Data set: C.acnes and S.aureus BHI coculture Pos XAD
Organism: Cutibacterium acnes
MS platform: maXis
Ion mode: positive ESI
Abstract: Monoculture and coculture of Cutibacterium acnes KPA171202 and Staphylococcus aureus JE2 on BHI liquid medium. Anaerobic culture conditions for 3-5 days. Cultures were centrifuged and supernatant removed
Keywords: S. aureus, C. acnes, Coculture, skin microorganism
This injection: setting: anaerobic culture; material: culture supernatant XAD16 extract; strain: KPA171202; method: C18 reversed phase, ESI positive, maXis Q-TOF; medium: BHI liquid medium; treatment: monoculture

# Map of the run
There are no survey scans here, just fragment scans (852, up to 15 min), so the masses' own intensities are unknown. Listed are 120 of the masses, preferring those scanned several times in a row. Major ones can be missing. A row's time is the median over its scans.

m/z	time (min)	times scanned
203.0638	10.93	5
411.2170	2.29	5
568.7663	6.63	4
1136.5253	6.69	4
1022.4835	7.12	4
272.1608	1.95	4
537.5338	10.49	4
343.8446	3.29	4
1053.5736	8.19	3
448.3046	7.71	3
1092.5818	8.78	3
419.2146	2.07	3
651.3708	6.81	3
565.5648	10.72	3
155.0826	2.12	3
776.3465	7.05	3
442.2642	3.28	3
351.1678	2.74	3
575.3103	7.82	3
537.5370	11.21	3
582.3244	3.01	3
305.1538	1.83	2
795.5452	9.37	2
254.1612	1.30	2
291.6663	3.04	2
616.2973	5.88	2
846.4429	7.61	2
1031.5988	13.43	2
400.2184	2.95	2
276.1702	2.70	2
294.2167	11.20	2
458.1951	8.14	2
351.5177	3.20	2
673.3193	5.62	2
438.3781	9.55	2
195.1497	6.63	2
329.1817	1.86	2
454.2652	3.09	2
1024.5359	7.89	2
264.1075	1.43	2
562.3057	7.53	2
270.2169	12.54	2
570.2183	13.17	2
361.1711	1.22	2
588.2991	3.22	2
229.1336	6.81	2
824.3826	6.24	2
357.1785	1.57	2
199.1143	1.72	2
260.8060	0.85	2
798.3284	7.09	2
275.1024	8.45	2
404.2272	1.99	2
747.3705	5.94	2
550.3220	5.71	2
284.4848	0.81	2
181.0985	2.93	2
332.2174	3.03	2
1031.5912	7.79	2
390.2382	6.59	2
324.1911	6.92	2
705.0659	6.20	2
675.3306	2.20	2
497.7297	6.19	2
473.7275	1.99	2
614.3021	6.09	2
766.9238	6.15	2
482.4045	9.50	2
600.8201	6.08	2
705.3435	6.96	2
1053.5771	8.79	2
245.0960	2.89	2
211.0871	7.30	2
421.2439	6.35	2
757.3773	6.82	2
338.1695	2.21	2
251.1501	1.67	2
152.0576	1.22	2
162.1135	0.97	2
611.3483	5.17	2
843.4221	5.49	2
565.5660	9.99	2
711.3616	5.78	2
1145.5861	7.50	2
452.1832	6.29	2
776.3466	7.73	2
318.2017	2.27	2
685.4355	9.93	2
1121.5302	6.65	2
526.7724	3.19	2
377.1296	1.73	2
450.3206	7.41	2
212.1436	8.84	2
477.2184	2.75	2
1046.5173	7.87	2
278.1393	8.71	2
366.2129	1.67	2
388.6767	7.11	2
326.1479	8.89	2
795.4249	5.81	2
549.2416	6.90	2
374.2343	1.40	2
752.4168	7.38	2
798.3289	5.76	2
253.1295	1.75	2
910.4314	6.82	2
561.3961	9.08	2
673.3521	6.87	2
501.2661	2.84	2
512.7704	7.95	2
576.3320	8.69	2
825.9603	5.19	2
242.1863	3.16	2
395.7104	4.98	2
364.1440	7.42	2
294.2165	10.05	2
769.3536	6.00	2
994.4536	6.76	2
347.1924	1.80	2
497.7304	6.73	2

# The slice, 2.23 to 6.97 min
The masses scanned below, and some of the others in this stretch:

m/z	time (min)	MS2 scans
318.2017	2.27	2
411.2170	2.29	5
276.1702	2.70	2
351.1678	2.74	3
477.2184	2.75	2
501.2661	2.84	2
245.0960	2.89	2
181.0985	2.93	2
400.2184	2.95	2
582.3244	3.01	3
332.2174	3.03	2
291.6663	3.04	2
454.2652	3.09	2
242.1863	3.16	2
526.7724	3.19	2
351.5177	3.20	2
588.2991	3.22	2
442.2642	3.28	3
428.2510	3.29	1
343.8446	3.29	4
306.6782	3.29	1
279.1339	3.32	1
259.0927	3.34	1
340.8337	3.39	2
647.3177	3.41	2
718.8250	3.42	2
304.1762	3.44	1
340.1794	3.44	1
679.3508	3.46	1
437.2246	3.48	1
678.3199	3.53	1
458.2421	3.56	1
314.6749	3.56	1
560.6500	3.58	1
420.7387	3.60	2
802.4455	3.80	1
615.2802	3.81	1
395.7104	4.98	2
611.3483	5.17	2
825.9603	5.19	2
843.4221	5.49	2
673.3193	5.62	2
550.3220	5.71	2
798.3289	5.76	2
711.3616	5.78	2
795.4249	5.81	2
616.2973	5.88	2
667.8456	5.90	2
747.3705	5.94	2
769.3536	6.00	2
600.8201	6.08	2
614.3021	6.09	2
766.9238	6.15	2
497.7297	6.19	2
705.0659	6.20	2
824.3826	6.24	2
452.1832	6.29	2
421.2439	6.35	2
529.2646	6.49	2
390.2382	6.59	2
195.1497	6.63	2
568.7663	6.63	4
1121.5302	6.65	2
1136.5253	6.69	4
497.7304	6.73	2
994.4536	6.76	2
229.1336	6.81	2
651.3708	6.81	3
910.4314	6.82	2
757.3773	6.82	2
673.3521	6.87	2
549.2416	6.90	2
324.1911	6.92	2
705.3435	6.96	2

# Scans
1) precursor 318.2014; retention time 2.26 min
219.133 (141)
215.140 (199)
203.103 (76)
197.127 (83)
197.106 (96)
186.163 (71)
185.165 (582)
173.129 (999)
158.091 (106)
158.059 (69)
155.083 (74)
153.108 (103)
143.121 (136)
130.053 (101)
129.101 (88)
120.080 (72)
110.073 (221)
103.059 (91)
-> C14H28N3O5+; most likely C14H27N3O5 as [M+H]+. No structure assigned.
Peak formulas, by exact mass:
- 120.080 = C8H10N+
- 130.053 = C8H6N2+•
- 173.129 = C8H17N2O2+
- 185.165 = C10H21N2O+
- 203.103 = C8H15N2O4+
- 215.140 = C10H19N2O3+

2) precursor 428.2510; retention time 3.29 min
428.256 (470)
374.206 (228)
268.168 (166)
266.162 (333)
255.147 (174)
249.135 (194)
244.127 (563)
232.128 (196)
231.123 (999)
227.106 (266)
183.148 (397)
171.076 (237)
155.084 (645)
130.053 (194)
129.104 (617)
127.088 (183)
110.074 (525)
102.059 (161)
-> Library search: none. Formula: undetermined. By mass alone: 171.076 C7H11N2O3+, 127.088 C6H11N2O+.

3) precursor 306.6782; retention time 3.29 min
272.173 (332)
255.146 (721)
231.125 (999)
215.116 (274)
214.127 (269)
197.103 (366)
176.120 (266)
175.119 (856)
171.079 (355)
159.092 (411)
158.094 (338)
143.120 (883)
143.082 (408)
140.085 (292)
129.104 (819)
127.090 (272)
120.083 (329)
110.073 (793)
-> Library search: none. Formula: undetermined.

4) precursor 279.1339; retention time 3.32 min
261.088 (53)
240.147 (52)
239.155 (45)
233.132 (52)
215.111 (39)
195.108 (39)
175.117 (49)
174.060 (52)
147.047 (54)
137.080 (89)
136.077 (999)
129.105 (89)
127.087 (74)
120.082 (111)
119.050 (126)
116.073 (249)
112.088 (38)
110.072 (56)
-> C14H19N2O4+; most likely C14H18N2O4 as [M+H]+. No structure assigned. Likely class: Carboxylic acids and derivatives.
Peak formulas, by exact mass:
- 119.050 = C8H7O+
- 120.082 = C8H10N+
- 127.087 = C6H11N2O+
- 136.077 = C8H10NO+

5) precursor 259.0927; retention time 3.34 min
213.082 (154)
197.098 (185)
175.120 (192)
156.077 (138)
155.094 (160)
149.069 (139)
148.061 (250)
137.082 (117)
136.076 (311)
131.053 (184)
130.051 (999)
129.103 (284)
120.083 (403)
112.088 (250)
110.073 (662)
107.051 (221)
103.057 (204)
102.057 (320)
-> The ion is C10H15N2O6+. This scan alone may not settle the call.
Peak formulas, by exact mass:
- 129.103 = C6H13N2O+
- 130.051 = C5H8NO3+
- 136.076 = C8H10NO+
- 148.061 = C5H10NO4+

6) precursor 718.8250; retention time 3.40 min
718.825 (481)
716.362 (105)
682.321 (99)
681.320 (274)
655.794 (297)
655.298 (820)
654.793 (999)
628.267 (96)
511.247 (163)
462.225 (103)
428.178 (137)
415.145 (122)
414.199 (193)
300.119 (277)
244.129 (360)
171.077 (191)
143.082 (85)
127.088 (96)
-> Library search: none. Formula: undetermined. By mass alone: 171.077 C7H11N2O3+, 143.082 C6H11N2O2+.

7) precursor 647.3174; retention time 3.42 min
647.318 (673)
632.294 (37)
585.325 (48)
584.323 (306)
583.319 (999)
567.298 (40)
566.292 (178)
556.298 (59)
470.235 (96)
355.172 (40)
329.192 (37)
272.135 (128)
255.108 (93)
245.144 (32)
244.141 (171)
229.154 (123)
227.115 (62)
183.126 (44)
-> Tentative composition C26H47N8O9S+.

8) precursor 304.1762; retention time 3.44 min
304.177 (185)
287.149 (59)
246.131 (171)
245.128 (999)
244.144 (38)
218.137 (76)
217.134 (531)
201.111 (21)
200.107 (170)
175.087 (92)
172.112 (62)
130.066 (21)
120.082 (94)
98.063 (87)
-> Likely N=C(N)NCCCC1NC(=O)C(Cc2ccccc2)NC1=O or a close isomer (C15H21N5O2, [M+H]+).
Peak formulas, by exact mass:
- 172.112 = C12H14N+
- 175.087 = C10H11N2O+
- 200.107 = C13H14NO+
- 217.134 = C13H17N2O+ loss of C2H5N3O
- 245.128 = C14H17N2O2+ loss of CH5N3
- 304.177 = C15H22N5O2+ precursor

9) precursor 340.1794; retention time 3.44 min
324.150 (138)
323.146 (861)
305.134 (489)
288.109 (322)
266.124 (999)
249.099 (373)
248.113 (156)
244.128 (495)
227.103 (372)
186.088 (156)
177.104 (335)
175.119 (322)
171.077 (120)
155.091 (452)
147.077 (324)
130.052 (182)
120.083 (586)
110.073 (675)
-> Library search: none. Formula: undetermined.

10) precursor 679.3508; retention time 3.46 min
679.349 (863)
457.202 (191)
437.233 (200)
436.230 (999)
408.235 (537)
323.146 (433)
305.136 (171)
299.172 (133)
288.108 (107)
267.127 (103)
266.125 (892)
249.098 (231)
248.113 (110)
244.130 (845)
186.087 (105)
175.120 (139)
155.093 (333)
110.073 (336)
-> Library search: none. Formula: undetermined. By mass alone: 155.093 C6H11N4O+.

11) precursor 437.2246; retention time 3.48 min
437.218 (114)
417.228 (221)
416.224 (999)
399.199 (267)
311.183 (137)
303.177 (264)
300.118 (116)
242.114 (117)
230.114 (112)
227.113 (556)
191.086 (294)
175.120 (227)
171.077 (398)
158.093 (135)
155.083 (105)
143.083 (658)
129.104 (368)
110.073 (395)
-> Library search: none. Formula: undetermined. By mass alone: 171.077 C7H11N2O3+, 129.104 C6H13N2O+.

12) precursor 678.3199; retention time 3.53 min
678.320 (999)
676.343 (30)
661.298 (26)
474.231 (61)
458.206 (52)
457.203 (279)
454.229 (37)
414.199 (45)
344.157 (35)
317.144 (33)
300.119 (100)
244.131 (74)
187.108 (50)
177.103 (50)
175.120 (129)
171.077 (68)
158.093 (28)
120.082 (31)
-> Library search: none. Formula: undetermined. By mass alone: 158.093 C6H12N3O2+.

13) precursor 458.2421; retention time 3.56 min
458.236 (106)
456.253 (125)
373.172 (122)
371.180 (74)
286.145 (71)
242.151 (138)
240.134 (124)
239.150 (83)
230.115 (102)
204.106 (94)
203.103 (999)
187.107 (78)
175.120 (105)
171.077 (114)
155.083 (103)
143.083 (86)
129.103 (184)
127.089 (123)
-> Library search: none. Formula: undetermined. By mass alone: 171.077 C7H11N2O3+, 129.103 C6H13N2O+.

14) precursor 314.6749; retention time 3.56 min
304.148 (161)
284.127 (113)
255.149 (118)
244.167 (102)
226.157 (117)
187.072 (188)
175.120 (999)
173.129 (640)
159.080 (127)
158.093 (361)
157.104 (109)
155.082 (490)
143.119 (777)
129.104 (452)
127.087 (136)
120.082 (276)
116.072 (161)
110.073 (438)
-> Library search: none. Formula: undetermined.

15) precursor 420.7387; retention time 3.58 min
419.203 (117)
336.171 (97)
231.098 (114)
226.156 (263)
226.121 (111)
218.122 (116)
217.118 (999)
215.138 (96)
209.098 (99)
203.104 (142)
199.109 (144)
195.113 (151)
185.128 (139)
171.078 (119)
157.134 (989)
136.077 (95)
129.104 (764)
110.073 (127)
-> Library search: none. Formula: undetermined. By mass alone: 157.134 C8H17N2O+, 136.077 C8H10NO+.

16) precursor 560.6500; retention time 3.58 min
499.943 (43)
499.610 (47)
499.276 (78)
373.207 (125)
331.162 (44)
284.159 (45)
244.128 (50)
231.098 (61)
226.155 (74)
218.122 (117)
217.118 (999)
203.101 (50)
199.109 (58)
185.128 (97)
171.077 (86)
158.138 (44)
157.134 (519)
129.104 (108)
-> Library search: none. Formula: undetermined. By mass alone: 171.077 C7H11N2O3+, 157.134 C8H17N2O+.

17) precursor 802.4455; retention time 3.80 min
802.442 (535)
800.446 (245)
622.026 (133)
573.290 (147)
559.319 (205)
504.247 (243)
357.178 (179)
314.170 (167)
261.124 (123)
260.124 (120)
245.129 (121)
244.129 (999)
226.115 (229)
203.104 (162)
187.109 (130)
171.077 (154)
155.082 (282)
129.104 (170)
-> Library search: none. Formula: undetermined. By mass alone: 171.077 C7H11N2O3+, 155.082 C7H11N2O2+.

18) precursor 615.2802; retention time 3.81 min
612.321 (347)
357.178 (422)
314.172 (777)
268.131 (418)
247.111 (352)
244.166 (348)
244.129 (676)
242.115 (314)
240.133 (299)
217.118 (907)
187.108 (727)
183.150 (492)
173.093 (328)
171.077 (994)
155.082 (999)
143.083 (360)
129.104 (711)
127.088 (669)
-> C26H43N6O9S+; most likely C26H42N6O9S as [M+H]+. No structure assigned. This scan alone may not settle the call.
Ranked candidates for C26H42N6O9S [M+H]+:
- CSCCC(NC(=O)C1CCCN1C(=O)C(CCC(=O)O)NC(=O)C(CCCCN)NC(=O)C1CCC(=O)N1)C(=O)O (in silico): 0.16
- not listed: 0.84
Peak formulas, by exact mass:
- 127.088 = C6H11N2O+
- 143.083 = C6H11N2O2+
- 155.082 = C7H11N2O2+
- 171.077 = C7H11N2O3+
- 173.093 = C7H13N2O3+
- 183.150 = C10H19N2O+
- 187.108 = C8H15N2O3+
- 242.115 = C10H16N3O4+
- 244.166 = C11H22N3O3+
- 247.111 = C10H19N2O3S+
- 268.131 = C12H18N3O4+
- 314.172 = C14H24N3O5+
- 357.178 = C15H25N4O6+

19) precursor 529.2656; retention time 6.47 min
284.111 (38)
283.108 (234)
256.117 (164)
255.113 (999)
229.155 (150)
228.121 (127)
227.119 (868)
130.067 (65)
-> Tentative composition C27H37N4O7+. This ion alone may not settle the call.
Peak formulas, by exact mass:
- 227.119 = C14H15N2O+
- 229.155 = C11H21N2O3+
- 255.113 = C15H15N2O2+
- 283.108 = C16H15N2O3+

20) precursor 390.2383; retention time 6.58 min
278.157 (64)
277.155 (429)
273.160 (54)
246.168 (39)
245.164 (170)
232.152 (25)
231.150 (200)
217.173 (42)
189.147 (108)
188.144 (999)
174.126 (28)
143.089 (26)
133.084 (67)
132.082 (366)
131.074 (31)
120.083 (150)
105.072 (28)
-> Tentative composition C21H32N3O4+.
Peak formulas, by exact mass:
- 132.082 = C9H10N+
- 188.144 = C13H18N+
- 231.150 = C14H19N2O+
- 273.160 = C16H21N2O2+
- 277.155 = C15H21N2O3+

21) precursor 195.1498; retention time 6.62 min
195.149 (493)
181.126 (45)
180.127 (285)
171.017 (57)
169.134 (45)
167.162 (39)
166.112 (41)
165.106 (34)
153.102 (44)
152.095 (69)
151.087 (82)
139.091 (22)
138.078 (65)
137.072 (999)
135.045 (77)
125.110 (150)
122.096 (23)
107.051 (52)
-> Tentative composition C11H19N2O+. This scan alone may not settle the call.
Peak formulas, by exact mass:
- 137.072 = C7H9N2O+ loss of C4H10
- 151.087 = C8H11N2O+ loss of C3H8
- 153.102 = C8H13N2O+ loss of C3H6
- 169.134 = C9H17N2O+ loss of C2H2
- 180.127 = C10H16N2O+•
- 195.149 = C11H19N2O+ precursor

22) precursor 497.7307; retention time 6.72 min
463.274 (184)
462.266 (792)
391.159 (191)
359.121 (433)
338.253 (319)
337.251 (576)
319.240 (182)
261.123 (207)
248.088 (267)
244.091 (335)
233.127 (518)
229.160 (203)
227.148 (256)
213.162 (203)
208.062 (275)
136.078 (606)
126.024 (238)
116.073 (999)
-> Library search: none. Formula: undetermined.

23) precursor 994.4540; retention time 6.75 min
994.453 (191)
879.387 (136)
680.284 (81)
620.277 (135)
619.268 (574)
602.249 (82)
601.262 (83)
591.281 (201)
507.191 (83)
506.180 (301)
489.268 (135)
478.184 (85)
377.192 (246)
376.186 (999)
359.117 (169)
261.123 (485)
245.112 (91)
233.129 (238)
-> Tentative composition C47H64N9O15+.
Peak formulas, by exact mass:
- 233.129 = C13H17N2O2+
- 376.186 = C15H22N9O3+
- 879.387 = C46H53N7O11+•
- 994.453 = C47H64N9O15+ precursor

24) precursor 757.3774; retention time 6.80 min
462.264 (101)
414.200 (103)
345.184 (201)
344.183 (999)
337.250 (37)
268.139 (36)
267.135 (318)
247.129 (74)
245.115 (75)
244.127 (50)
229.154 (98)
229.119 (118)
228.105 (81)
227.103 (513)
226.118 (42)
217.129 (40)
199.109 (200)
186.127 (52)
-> Tentative composition C37H53N6O11+.
Peak formulas, by exact mass:
- 199.109 = C9H15N2O3+
- 227.103 = C10H15N2O4+
- 229.119 = C10H17N2O4+
- 244.127 = C5H18N5O6+
- 267.135 = C13H19N2O4+
- 344.183 = C15H26N3O6+

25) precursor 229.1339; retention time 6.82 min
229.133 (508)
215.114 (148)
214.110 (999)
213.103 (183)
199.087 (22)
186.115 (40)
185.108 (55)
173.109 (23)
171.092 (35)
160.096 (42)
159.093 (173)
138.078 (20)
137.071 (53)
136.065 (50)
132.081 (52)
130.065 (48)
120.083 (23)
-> [M+H]+ of C14H16N2O, probably Aureusimine B, CC(C)c1ncc(Cc2ccccc2)[nH]c1=O. Likely class: Diazines.
Ranked candidates for C14H16N2O [M+H]+:
- Aureusimine B, CC(C)c1ncc(Cc2ccccc2)[nH]c1=O: 0.72
- not listed: 0.28
Peak formulas, by exact mass:
- 130.065 = C9H8N+ loss of C5H9NO
- 132.081 = C9H10N+ loss of C5H7NO
- 137.071 = C7H9N2O+ (*c1cnc(C(C)C)c(=O)[nH]1)
- 159.093 = C10H11N2+ loss of C4H6O
- 185.108 = C12H13N2+ loss of C2H4O
- 213.103 = C13H13N2O+ loss of CH4
- 214.110 = C13H14N2O+•
- 229.133 = C14H17N2O+ precursor

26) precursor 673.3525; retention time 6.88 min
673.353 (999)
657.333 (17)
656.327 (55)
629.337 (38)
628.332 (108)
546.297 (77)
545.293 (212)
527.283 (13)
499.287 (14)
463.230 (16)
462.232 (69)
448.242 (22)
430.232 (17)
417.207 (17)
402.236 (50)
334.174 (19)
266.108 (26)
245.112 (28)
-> C31H50N6NaO9+; most likely C31H50N6O9 as [M+Na]+. No structure assigned.
Peak formulas, by exact mass:
- 266.108 = C5H17N5NaO6+
- 499.287 = C20H40N6NaO7+
- 628.332 = C30H47N5NaO8+ loss of CH3NO
- 656.327 = C31H47N5NaO9+ loss of NH3
- 673.353 = C31H50N6NaO9+ precursor

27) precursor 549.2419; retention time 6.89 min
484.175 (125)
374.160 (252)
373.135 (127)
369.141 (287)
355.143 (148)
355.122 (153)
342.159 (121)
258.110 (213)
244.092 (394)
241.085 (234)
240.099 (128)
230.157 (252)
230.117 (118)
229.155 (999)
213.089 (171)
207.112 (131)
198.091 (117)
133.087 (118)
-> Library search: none. Formula: undetermined. By mass alone: 133.087 C6H13O3+.

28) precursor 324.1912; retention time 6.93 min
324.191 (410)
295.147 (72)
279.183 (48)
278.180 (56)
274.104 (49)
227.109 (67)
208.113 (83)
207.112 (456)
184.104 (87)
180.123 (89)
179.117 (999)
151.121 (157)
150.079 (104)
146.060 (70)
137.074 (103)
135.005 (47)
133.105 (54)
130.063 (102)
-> The ion is C16H26N3O4+. This scan alone may not settle the call.

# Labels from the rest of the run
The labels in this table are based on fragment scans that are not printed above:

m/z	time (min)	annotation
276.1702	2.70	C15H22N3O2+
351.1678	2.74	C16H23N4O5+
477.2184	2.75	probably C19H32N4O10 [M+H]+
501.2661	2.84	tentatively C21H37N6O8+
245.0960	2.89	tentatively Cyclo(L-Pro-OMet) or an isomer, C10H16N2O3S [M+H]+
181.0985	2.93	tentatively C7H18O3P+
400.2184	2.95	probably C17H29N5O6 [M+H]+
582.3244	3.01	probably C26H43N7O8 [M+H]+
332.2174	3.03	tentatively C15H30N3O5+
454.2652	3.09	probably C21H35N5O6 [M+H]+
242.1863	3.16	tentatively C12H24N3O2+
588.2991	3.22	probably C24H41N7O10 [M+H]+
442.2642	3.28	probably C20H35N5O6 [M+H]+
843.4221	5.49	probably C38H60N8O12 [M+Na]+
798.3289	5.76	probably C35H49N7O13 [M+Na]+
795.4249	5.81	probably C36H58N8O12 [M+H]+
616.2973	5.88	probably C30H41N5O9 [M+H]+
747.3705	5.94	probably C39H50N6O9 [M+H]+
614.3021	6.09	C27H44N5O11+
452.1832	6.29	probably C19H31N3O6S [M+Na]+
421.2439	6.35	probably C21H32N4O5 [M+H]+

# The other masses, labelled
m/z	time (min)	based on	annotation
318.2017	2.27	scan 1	probably C14H27N3O5 [M+H]+
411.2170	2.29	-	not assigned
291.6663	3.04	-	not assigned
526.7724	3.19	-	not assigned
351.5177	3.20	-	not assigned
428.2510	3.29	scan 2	not assigned
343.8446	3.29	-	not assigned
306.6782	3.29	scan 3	not assigned
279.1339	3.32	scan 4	probably C14H18N2O4 [M+H]+
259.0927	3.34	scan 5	probably C10H15N2O6+
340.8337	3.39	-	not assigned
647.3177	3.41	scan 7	tentatively C26H47N8O9S+
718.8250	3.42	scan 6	not assigned
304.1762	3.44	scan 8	likely N=C(N)NCCCC1NC(=O)C(Cc2ccccc2)NC1=O or an isomer, C15H21N5O2 [M+H]+
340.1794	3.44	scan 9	not assigned
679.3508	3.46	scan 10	not assigned
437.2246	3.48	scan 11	not assigned
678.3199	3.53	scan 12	not assigned
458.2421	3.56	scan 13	not assigned
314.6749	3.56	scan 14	not assigned
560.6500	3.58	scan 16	not assigned
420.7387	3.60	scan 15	not assigned
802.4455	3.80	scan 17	not assigned
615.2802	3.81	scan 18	probably C26H42N6O9S [M+H]+
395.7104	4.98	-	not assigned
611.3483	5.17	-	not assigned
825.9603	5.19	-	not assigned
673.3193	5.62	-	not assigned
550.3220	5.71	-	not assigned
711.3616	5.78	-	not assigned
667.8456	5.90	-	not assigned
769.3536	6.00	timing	probably [M+Na]+ of the molecule that gives 747.3705 (C39H50N6O9)
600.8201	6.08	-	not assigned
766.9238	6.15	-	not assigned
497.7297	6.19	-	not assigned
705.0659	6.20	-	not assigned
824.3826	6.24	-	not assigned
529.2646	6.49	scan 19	tentatively C27H37N4O7+
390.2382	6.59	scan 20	tentatively C21H32N3O4+
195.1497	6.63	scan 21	tentatively C11H19N2O+
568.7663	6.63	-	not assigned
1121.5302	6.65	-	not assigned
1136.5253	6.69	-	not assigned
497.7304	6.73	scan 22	not assigned
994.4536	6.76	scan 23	tentatively C47H64N9O15+
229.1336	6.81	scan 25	likely Aureusimine B, C14H16N2O [M+H]+
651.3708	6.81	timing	probably [M+H]+ of the molecule that gives 673.3521 (C31H50N6O9)
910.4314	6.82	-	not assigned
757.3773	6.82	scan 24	tentatively C37H53N6O11+
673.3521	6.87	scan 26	probably C31H50N6O9 [M+Na]+
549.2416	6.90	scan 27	not assigned
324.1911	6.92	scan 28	probably C16H26N3O4+
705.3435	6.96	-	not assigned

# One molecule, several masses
- At 5.94 min, 2 masses probably come from one molecule, C39H50N6O9: 747.3705 [M+H]+ and 769.3536 [M+Na]+.
- At 6.87 min, 2 masses probably come from one molecule, C31H50N6O9: 673.3521 [M+Na]+ and 651.3708 [M+H]+.